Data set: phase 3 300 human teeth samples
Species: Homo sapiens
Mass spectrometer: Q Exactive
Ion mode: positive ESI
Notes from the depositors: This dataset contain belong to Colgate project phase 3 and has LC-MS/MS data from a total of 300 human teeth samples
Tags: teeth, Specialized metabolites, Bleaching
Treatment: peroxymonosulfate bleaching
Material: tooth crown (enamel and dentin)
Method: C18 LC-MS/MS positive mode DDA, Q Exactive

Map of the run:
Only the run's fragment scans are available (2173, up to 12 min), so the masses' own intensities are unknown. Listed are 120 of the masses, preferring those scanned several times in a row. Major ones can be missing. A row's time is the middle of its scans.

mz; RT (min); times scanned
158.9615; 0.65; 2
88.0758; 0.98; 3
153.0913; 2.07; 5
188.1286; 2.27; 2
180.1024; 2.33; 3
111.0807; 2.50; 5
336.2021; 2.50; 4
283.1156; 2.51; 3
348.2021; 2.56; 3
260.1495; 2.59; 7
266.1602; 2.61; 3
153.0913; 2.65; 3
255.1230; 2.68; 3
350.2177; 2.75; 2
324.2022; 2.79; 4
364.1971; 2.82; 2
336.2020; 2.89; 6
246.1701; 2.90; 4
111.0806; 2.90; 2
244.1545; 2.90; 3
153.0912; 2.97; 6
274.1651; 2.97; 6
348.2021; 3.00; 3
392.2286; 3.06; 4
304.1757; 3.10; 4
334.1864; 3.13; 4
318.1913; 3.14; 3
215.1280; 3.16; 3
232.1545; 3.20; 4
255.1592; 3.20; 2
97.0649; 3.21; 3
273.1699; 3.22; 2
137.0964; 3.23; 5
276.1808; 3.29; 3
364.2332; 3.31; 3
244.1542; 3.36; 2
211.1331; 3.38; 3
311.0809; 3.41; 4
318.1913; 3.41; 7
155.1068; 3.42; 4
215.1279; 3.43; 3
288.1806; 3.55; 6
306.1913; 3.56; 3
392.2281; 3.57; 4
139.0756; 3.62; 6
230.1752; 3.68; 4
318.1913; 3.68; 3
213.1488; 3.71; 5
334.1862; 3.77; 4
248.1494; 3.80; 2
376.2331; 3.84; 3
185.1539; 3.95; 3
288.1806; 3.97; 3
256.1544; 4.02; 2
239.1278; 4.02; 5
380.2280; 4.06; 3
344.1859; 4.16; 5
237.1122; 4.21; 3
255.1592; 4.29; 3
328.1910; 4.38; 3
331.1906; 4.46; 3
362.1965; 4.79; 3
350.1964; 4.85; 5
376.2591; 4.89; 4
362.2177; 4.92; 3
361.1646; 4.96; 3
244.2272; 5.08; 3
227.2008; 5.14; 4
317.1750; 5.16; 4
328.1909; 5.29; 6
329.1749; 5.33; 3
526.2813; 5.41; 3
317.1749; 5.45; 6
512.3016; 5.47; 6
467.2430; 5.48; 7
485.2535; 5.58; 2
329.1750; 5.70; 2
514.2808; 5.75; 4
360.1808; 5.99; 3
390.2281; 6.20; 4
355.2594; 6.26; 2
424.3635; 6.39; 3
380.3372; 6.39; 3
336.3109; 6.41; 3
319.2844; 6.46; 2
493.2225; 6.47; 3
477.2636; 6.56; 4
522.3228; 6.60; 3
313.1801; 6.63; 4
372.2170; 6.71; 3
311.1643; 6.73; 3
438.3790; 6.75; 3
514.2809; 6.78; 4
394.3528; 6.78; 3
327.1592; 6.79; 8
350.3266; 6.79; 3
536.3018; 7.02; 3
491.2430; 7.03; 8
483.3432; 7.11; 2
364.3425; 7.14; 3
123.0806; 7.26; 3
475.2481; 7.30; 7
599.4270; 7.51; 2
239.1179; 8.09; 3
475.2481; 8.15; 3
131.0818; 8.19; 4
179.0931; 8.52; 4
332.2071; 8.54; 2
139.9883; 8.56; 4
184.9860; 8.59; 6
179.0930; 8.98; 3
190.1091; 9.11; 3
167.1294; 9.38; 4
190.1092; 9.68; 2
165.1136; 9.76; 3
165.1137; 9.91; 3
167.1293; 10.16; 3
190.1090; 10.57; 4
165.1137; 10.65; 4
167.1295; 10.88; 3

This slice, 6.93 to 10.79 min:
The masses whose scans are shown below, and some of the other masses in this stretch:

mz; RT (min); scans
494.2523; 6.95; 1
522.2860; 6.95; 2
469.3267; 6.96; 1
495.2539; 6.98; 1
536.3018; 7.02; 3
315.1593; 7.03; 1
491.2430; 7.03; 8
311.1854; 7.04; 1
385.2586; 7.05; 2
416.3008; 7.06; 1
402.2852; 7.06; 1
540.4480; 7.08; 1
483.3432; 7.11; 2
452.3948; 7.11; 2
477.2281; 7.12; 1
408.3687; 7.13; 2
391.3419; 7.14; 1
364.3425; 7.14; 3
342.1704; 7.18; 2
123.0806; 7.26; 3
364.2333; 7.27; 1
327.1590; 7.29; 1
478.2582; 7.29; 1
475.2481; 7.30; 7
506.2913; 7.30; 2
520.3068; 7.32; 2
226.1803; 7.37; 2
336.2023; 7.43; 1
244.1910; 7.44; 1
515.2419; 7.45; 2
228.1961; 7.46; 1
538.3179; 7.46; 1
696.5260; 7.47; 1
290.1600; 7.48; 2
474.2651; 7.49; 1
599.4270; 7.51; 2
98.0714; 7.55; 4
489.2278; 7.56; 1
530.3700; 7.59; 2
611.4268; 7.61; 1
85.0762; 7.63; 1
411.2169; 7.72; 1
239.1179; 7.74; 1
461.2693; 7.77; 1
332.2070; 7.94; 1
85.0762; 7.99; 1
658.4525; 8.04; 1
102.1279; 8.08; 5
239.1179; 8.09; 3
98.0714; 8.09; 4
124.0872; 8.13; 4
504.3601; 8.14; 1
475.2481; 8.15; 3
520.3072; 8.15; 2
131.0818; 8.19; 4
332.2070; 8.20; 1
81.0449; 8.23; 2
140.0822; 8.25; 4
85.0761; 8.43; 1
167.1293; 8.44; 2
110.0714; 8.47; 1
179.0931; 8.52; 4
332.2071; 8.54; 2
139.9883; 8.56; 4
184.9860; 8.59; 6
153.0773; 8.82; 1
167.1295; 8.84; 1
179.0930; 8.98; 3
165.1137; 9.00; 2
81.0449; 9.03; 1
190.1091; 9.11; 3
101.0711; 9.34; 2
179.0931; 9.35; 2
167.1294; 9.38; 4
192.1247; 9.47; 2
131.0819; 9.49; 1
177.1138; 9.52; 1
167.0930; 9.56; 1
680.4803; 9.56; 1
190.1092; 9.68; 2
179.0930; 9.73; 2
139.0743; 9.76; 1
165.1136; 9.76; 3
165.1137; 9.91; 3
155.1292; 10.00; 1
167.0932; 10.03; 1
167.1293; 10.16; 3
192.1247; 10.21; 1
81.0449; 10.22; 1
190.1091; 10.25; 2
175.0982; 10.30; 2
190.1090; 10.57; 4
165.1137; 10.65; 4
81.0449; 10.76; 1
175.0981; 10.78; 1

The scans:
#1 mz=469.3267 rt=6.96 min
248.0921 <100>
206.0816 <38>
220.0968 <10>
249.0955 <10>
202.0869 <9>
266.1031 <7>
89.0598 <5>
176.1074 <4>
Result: Likely formula C25H41NO6 ([M+NH4]+, ion C25H45N2O6+).

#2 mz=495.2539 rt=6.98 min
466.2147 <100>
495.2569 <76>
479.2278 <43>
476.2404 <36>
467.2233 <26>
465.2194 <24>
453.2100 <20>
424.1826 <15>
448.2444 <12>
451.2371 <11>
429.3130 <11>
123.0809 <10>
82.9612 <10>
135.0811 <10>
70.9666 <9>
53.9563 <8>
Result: Precursor loses C2H4 to 467.2233. Low-mass fragments fit 135.0811 C9H11O+.

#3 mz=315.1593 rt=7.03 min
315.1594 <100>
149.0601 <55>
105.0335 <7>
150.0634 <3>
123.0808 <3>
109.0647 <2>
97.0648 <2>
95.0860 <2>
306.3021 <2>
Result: Tentative composition C19H23O4+.

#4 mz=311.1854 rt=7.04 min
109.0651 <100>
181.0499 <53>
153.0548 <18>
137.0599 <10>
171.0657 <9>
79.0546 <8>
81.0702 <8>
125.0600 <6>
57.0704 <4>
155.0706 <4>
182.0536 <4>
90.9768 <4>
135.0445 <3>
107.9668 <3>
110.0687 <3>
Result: Peaks explained: 181.0499 C9H9O4+, 171.0657 C8H11O4+, 153.0548 C8H9O3+, 137.0599 C8H9O2+, 109.0651 C7H9O+, 79.0546 C6H7+. Likely formula C17H26O5 ([M+H]+, ion C17H27O5+).
Chance of each structure for C17H26O5 [M+H]+:
CC(C)COC(=O)C1=C(C(=O)OCC(C)C)C2(C)CCC1O2 11%
dibutyl 3-oxatricyclo[3.2.1.02,4]octane-6,7-dicarboxylate, CCCCOC(=O)C1C2CC(C3OC23)C1C(=O)OCCCC 5%
other 84%

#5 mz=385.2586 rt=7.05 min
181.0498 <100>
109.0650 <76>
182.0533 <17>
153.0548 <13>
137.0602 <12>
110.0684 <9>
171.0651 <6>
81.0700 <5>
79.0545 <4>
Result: Assigned product ions: 181.0498 C9H9O4+, 153.0548 C8H9O3+, 137.0602 C8H9O2+, 109.0650 C7H9O+. Likely formula C21H36O6 ([M+H]+, ion C21H37O6+).
Chance of each structure for C21H36O6 [M+H]+:
tributyl cyclohexane-1,2,3-tricarboxylate, CCCCOC(=O)C1CCCC(C(=O)OCCCC)C1C(=O)OCCCC 22%
tributyl cyclohexane-1,2,4-tricarboxylate, CCCCOC(=O)C1CCC(C(=O)OCCCC)C(C(=O)OCCCC)C1 15%
tris(2-methylpropyl) cyclohexane-1,2,3-tricarboxylate, CC(C)COC(=O)C1CCCC(C(=O)OCC(C)C)C1C(=O)OCC(C)C 9%
tributyl cyclohexane-1,3,5-tricarboxylate, CCCCOC(=O)C1CC(C(=O)OCCCC)CC(C(=O)OCCCC)C1 6%
tris(2-methylpropyl) cyclohexane-1,2,4-tricarboxylate, CC(C)COC(=O)C1CCC(C(=O)OCC(C)C)C(C(=O)OCC(C)C)C1 6%
other 42%

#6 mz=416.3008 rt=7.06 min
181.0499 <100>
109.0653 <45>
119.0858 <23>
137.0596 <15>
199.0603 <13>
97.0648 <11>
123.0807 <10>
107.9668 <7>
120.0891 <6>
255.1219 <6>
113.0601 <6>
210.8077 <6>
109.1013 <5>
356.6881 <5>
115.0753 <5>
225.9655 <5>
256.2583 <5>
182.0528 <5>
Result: Low-mass fragments fit 119.0858 C9H11+, 113.0601 C6H9O2+, 109.1013 C8H13+, 109.0653 C7H9O+.

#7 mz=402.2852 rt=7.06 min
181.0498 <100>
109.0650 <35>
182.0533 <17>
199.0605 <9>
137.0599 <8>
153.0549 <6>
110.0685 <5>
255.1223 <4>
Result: Comes out with scan 5, and the two masses fit one molecule, C21H36O6, as [M+H]+ there and [M+NH4]+ here. The ion is then C21H40NO6+.
Chance of each structure for C21H36O6 [M+NH4]+:
tributyl cyclohexane-1,2,4-tricarboxylate, CCCCOC(=O)C1CCC(C(=O)OCCCC)C(C(=O)OCCCC)C1 22%
tributyl cyclohexane-1,2,3-tricarboxylate, CCCCOC(=O)C1CCCC(C(=O)OCCCC)C1C(=O)OCCCC 13%
tributyl cyclohexane-1,3,5-tricarboxylate, CCCCOC(=O)C1CC(C(=O)OCCCC)CC(C(=O)OCCCC)C1 11%
tris(2-methylpropyl) cyclohexane-1,2,3-tricarboxylate, CC(C)COC(=O)C1CCCC(C(=O)OCC(C)C)C1C(=O)OCC(C)C 9%
tris(2-methylpropyl) cyclohexane-1,3,5-tricarboxylate, CC(C)COC(=O)C1CC(C(=O)OCC(C)C)CC(C(=O)OCC(C)C)C1 7%
other 38%

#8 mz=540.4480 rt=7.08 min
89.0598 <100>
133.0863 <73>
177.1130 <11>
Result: Tentatively CCCCCCCCCCCCCCOCCOCCOCCOCCOCCOCCOCCO or a related isomer (C28H58O8, [M+NH4]+).

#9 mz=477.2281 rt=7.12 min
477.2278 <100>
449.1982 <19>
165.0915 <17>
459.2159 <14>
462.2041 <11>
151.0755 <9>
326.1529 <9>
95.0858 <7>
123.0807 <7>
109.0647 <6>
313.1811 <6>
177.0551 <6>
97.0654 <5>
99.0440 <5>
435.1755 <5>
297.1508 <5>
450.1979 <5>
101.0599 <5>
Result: Level 4: C29H33O6+.

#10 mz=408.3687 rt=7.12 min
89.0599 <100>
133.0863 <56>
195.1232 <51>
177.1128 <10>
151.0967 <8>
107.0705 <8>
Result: Assigned product ions: 195.1232 C8H19O5+, 151.0967 C6H15O4+, 107.0705 C4H11O3+. Tentatively 2-[2-[2-(2-tetradecoxyethoxy)ethoxy]ethoxy]ethanol, CCCCCCCCCCCCCCOCCOCCOCCOCCO or a related isomer (C22H46O5, [M+NH4]+).

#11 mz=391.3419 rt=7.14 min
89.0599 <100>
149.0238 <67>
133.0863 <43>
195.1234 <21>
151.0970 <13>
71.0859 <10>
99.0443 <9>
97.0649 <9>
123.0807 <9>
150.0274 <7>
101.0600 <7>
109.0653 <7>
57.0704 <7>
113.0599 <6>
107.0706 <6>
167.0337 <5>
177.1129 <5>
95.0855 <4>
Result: Appears at about the same time as scan 10, and together they fit one molecule, C22H46O5, as [M+NH4]+ there and [M+H]+ here. That would make the ion C22H47O5+.
Chance of each structure for C22H46O5 [M+H]+:
2-[2-[2-(2-tetradecoxyethoxy)ethoxy]ethoxy]ethanol, CCCCCCCCCCCCCCOCCOCCOCCOCCO 49%
other 51%

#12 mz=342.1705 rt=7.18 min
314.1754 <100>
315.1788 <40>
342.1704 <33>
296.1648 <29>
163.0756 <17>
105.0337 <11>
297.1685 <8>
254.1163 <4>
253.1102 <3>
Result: Fragment formulas: 314.1754 C19H24NO3+, 296.1648 C19H22NO2+. Composition C20H24NO4+; not identified further.

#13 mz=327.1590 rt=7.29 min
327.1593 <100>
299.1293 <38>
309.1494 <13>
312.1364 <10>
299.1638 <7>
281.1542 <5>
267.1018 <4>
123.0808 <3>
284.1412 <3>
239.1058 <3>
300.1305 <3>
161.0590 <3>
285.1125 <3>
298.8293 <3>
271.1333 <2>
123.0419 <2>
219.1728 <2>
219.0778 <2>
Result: Composition C20H23O4+; not identified further. Possibly formed in the source.

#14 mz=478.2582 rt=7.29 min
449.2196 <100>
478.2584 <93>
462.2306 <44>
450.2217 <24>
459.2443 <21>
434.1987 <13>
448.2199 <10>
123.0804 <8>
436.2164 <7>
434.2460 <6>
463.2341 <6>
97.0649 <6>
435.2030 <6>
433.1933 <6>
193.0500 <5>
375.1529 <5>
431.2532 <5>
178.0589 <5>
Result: Low-mass fragments fit 97.0649 C6H9O+. Ranked ion formulas (unconfirmed): C29H36NO5+ 0.17.

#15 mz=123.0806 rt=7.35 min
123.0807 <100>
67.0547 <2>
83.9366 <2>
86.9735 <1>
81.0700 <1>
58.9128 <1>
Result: Precursor loses C2H2O to 81.0700. Fragments: 81.0700 C6H9+, 67.0547 C5H7+. Composition C8H11O+; not identified further.

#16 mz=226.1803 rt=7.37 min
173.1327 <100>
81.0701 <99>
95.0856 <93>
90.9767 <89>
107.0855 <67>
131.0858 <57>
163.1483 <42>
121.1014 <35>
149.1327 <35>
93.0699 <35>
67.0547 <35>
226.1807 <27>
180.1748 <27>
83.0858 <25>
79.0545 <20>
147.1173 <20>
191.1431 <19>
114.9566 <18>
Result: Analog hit: Brassylic acid | O=C(O)CCCCCCCCCCCC(=O)O | [M+H-H2O]+ | delta -0.9840 | +HN -O. 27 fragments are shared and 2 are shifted. Ion formula C13H24NO2+. The link is tentative.

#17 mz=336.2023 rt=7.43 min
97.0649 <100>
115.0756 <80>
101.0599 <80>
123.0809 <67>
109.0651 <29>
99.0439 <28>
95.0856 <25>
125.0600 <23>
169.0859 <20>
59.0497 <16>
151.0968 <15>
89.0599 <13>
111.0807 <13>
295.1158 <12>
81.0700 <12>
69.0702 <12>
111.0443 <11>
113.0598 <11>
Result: Likely formula C15H26O7 ([M+NH4]+, ion C15H30NO7+).

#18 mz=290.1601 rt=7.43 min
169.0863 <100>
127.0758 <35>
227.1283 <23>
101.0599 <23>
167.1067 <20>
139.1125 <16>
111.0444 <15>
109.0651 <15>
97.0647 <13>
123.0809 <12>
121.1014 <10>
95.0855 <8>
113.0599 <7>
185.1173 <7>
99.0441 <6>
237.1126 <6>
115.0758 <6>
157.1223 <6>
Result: Likely formula C13H20O6 ([M+NH4]+, ion C13H24NO6+).
Chance of each structure for C13H20O6 [M+NH4]+:
6,8-dioxotridecanedioic acid, O=C(O)CCCCC(=O)CC(=O)CCCCC(=O)O 5%
CCC1CC(=O)OC(C)CC(=O)OC(C)CC(=O)O1 3%
CC(C)(CC(=O)CC(=O)CC(C)(C)C(=O)O)C(=O)O (in silico) 3%
other 89%

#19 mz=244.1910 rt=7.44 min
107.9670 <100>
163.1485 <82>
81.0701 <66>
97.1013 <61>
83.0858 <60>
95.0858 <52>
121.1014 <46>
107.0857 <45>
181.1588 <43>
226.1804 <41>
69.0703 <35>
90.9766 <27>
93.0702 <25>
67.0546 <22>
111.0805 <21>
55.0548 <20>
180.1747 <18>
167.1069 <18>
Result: Precursor loses H2O to 226.1804, CH2O2 + H2O to 180.1747. Likely formula C13H25NO3 ([M+H]+, ion C13H26NO3+).
Chance of each structure for C13H25NO3 [M+H]+:
13-amino-13-oxotridecanoic acid, NC(=O)CCCCCCCCCCCC(=O)O (in silico) 12%
other 88%

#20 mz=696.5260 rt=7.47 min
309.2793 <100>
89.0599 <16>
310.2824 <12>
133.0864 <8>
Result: Tentatively CCCCCCCCC=CCCCCCCCC(=O)OCCOCCOCCOCCOCCOCCOCCOCCOCCO or a related isomer (C36H70O11, [M+NH4]+).

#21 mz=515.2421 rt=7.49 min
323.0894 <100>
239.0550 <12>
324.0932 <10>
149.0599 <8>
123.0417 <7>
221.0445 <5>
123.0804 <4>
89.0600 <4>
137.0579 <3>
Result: Tentative composition C30H36NaO6+. This ion alone may not settle the call.

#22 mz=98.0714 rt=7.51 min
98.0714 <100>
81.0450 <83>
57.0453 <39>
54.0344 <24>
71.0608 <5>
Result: Assigned product ions: 81.0450 C4H5N2+, 71.0608 C3H7N2+, 57.0453 C2H5N2+, 54.0344 C3H4N+. Composition C4H8N3+; not identified further.

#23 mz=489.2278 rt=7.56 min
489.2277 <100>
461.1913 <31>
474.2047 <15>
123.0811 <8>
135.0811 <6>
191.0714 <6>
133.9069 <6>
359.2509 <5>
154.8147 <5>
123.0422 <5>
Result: Low-mass fragments fit 135.0811 C9H11O+.

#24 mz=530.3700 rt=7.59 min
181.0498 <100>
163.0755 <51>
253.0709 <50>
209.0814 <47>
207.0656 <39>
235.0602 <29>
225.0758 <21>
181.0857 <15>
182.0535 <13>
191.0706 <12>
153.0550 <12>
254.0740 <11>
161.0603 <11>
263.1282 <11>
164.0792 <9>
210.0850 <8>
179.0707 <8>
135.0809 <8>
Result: Likely formula C28H48O8 ([M+NH4]+, ion C28H52NO8+). This scan alone may not settle the call.

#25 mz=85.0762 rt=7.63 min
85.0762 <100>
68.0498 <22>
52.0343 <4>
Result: Precursor loses NH3 to 68.0498. Likely formula C4H8N2 ([M+H]+, ion C4H9N2+). This scan alone may not settle the call.

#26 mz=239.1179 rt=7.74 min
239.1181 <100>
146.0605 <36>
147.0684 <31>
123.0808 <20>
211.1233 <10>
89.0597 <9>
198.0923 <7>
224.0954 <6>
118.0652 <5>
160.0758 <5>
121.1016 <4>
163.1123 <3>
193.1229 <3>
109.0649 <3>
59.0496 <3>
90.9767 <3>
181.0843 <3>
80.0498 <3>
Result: Precursor loses CO to 211.1233. Tentative composition C15H15N2O+. The call may need more than this one scan.

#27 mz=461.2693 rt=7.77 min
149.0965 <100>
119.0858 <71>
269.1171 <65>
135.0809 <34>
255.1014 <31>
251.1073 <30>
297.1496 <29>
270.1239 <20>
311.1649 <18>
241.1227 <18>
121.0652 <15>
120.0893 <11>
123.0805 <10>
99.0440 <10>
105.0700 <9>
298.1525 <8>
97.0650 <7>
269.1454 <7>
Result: Low-mass fragments fit 149.0965 C10H13O+, 135.0809 C9H11O+, 121.0652 C8H9O+, 119.0858 C9H11+, 105.0700 C8H9+. Ranked ion formulas (unconfirmed): C22H41N2O6S+ 0.14.

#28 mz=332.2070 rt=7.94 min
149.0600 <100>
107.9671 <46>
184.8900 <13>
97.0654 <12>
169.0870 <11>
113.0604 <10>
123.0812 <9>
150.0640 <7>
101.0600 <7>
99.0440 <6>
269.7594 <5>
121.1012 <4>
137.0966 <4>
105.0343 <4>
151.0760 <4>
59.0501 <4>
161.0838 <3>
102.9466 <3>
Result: Likely formula C16H26O6 ([M+NH4]+, ion C16H30NO6+). This scan alone may not settle the call.

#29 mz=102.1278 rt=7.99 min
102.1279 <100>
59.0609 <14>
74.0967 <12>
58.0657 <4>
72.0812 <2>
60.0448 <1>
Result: Precursor loses C2H4 to 74.0967. Composition C6H16N+; not identified further.

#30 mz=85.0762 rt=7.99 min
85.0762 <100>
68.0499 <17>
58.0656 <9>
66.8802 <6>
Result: Assigned ions: 68.0499 C4H6N+, 58.0656 C3H8N+. Likely formula C4H8N2 ([M+H]+, ion C4H9N2+).

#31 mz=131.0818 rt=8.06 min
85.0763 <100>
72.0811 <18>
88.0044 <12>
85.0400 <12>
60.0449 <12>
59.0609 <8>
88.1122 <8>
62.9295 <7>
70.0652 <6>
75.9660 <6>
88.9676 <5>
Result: Precursor loses CH2O2 to 85.0763, C2H6O to 85.0400. Assigned ions: 85.0763 C4H9N2+, 85.0400 C3H5N2O+, 72.0811 C4H10N+, 70.0652 C4H8N+, 60.0449 C2H6NO+, 59.0609 C2H7N2+. Likely formula C5H10N2O2 ([M+H]+, ion C5H11N2O2+). Class: Carboxylic acids and derivatives.
Chance of each structure for C5H10N2O2 [M+H]+:
O=C(O)C1CCCNN1 20%
1-amino-l-proline, NN1CCCC1C(=O)O 6%
piperazine-2-carboxylic acid, O=C(O)C1CNCCN1 5%
other 69%

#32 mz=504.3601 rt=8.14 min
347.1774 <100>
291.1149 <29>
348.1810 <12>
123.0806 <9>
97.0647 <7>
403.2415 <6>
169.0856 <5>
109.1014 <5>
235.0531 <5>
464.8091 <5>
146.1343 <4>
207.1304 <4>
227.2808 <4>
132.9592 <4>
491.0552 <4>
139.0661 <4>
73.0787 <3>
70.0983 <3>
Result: Low-mass fragments fit 109.1014 C8H13+. Ranked ion formulas (unconfirmed): C30H51NO3P+ 0.17.

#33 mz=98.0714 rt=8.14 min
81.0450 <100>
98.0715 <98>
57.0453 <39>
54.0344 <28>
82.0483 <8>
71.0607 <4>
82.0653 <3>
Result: Assigned product ions: 81.0450 C4H5N2+, 57.0453 C2H5N2+, 54.0344 C3H4N+. Composition C4H8N3+; not identified further.

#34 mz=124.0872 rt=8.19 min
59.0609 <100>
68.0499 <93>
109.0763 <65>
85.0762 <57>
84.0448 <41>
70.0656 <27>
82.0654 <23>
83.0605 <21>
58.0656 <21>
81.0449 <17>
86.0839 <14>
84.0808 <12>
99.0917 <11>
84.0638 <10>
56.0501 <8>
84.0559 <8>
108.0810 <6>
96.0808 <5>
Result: Composition C6H10N3+; not identified further.

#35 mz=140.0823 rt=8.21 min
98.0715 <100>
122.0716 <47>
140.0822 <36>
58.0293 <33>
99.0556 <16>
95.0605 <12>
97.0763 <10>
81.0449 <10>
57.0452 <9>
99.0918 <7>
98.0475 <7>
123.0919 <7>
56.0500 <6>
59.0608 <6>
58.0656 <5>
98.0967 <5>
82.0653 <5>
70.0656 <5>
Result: Precursor loses H2O to 122.0716, C2H2O to 98.0715, HNCO to 97.0763, CH3NO to 95.0605. Likely formula C6H9N3O ([M+H]+, ion C6H10N3O+).

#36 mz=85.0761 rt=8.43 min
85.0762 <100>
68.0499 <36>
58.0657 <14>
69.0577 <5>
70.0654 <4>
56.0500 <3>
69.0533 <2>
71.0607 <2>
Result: Composition C4H9N2+; not identified further.

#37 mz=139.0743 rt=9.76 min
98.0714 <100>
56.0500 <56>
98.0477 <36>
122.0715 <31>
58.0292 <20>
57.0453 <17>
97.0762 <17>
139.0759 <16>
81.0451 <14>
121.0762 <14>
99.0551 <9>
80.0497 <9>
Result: Low-mass fragments fit 122.0715 C6H8N3+, 99.0551 C4H7N2O+, 98.0714 C4H8N3+, 97.0762 C5H9N2+, 81.0451 C4H5N2+.

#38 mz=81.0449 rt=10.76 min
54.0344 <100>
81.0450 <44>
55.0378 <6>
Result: Precursor loses HCN to 54.0344. Likely formula C4H4N2 ([M+H]+, ion C4H5N2+).
Chance of each structure for C4H4N2 [M+H]+:
Pyrimidine, c1cncnc1 11%
Pyrazine, c1cnccn1 11%
Pyridazine, c1ccnnc1 11%
other 67%

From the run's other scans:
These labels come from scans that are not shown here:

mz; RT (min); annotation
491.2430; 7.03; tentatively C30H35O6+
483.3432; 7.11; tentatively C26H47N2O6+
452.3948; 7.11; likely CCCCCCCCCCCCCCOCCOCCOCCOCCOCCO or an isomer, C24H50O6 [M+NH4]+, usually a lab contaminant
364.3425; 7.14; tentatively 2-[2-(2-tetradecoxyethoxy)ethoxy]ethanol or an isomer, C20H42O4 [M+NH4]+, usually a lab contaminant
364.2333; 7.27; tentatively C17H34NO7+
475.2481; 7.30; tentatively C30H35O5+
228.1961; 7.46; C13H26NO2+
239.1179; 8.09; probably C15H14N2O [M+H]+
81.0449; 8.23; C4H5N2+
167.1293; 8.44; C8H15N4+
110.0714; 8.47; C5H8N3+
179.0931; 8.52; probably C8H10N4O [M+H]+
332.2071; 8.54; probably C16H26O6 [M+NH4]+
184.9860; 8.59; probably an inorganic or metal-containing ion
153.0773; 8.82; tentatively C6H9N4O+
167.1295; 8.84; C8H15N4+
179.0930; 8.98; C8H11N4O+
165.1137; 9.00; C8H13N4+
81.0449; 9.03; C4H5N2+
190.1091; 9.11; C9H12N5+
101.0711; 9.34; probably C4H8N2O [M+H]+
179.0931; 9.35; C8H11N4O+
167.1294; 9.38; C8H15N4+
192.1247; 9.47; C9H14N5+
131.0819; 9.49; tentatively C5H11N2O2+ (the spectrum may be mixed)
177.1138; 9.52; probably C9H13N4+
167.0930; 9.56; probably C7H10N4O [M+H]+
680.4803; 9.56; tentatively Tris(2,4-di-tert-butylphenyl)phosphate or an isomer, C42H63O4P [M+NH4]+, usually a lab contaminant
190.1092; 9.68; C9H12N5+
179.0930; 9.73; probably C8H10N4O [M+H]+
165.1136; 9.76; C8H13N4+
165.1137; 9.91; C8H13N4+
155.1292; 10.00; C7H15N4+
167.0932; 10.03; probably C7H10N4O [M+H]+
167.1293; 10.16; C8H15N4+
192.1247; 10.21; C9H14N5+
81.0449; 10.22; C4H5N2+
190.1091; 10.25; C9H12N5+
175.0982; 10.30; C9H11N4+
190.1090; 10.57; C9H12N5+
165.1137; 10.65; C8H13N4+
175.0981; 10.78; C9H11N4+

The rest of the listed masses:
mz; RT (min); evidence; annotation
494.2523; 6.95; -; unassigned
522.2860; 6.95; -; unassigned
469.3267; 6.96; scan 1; probably C25H41NO6 [M+NH4]+
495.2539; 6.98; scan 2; unassigned
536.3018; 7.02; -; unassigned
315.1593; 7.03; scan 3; tentatively C19H23O4+
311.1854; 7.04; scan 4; probably C17H26O5 [M+H]+
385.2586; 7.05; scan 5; probably C21H36O6 [M+H]+
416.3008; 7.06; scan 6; unassigned
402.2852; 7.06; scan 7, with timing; probably [M+NH4]+ of the molecule that gives 385.2586 (C21H36O6)
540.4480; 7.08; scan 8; tentatively CCCCCCCCCCCCCCOCCOCCOCCOCCOCCOCCOCCO or an isomer, C28H58O8 [M+NH4]+, usually a lab contaminant
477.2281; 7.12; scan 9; C29H33O6+
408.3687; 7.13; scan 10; tentatively 2-[2-[2-(2-tetradecoxyethoxy)ethoxy]ethoxy]ethanol or an isomer, C22H46O5 [M+NH4]+, usually a lab contaminant
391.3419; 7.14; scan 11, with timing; probably [M+H]+ of the molecule that gives 408.3687 (C22H46O5), usually a lab contaminant
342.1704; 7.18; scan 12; C20H24NO4+
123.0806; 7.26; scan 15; probably C8H11O+
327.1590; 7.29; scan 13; C20H23O4+
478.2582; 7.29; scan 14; unassigned
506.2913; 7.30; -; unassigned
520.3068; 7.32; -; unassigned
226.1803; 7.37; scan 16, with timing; probably [M+H-H2O]+ of the molecule that gives 244.1910 (C13H25NO3)
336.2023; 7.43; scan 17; probably C15H26O7 [M+NH4]+
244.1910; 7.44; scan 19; probably C13H25NO3 [M+H]+
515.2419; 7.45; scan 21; tentatively C30H36NaO6+
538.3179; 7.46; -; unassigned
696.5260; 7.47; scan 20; tentatively CCCCCCCCC=CCCCCCCCC(=O)OCCOCCOCCOCCOCCOCCOCCOCCOCCO or an isomer, C36H70O11 [M+NH4]+, usually a lab contaminant
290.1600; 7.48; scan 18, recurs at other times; probably C13H20O6 [M+NH4]+ (perhaps background, or a peak's tail)
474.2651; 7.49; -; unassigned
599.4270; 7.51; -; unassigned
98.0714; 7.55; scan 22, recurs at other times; C4H8N3+ (perhaps background, or a peak's tail)
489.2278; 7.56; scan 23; unassigned
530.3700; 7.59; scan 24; probably C28H48O8 [M+NH4]+
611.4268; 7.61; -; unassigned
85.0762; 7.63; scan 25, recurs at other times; probably C4H8N2 [M+H]+ (perhaps background, or a peak's tail)
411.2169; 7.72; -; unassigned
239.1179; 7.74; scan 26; tentatively C15H15N2O+
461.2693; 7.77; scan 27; unassigned
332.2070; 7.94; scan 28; probably C16H26O6 [M+NH4]+
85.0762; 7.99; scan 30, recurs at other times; probably C4H8N2 [M+H]+ (perhaps background, or a peak's tail)
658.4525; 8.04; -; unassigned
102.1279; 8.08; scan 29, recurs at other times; C6H16N+ (perhaps background, or a peak's tail)
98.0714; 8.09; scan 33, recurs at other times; C4H8N3+ (perhaps background, or a peak's tail)
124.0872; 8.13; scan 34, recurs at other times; C6H10N3+ (perhaps background, or a peak's tail)
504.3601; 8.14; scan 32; unassigned
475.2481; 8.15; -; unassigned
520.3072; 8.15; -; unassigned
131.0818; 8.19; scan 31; probably C5H10N2O2 [M+H]+
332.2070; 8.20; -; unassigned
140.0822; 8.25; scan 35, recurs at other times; probably C6H9N3O [M+H]+ (perhaps background, or a peak's tail)
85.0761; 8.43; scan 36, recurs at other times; C4H9N2+ (perhaps background, or a peak's tail)
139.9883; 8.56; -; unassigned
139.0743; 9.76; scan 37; unassigned
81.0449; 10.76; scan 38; probably C4H4N2 [M+H]+

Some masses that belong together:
- At 7.05 min, 2 masses probably come from one molecule, C21H36O6: 385.2586 [M+H]+ and 402.2852 [M+NH4]+.
- At 7.13 min, 2 masses probably come from one molecule, tentatively 2-[2-[2-(2-tetradecoxyethoxy)ethoxy]ethoxy]ethanol or an isomer (C22H46O5), usually a lab contaminant: 408.3687 [M+NH4]+ and 391.3419 [M+H]+.
- At 7.44 min, 2 masses probably come from one molecule, C13H25NO3: 244.1910 [M+H]+ and 226.1803 [M+H-H2O]+.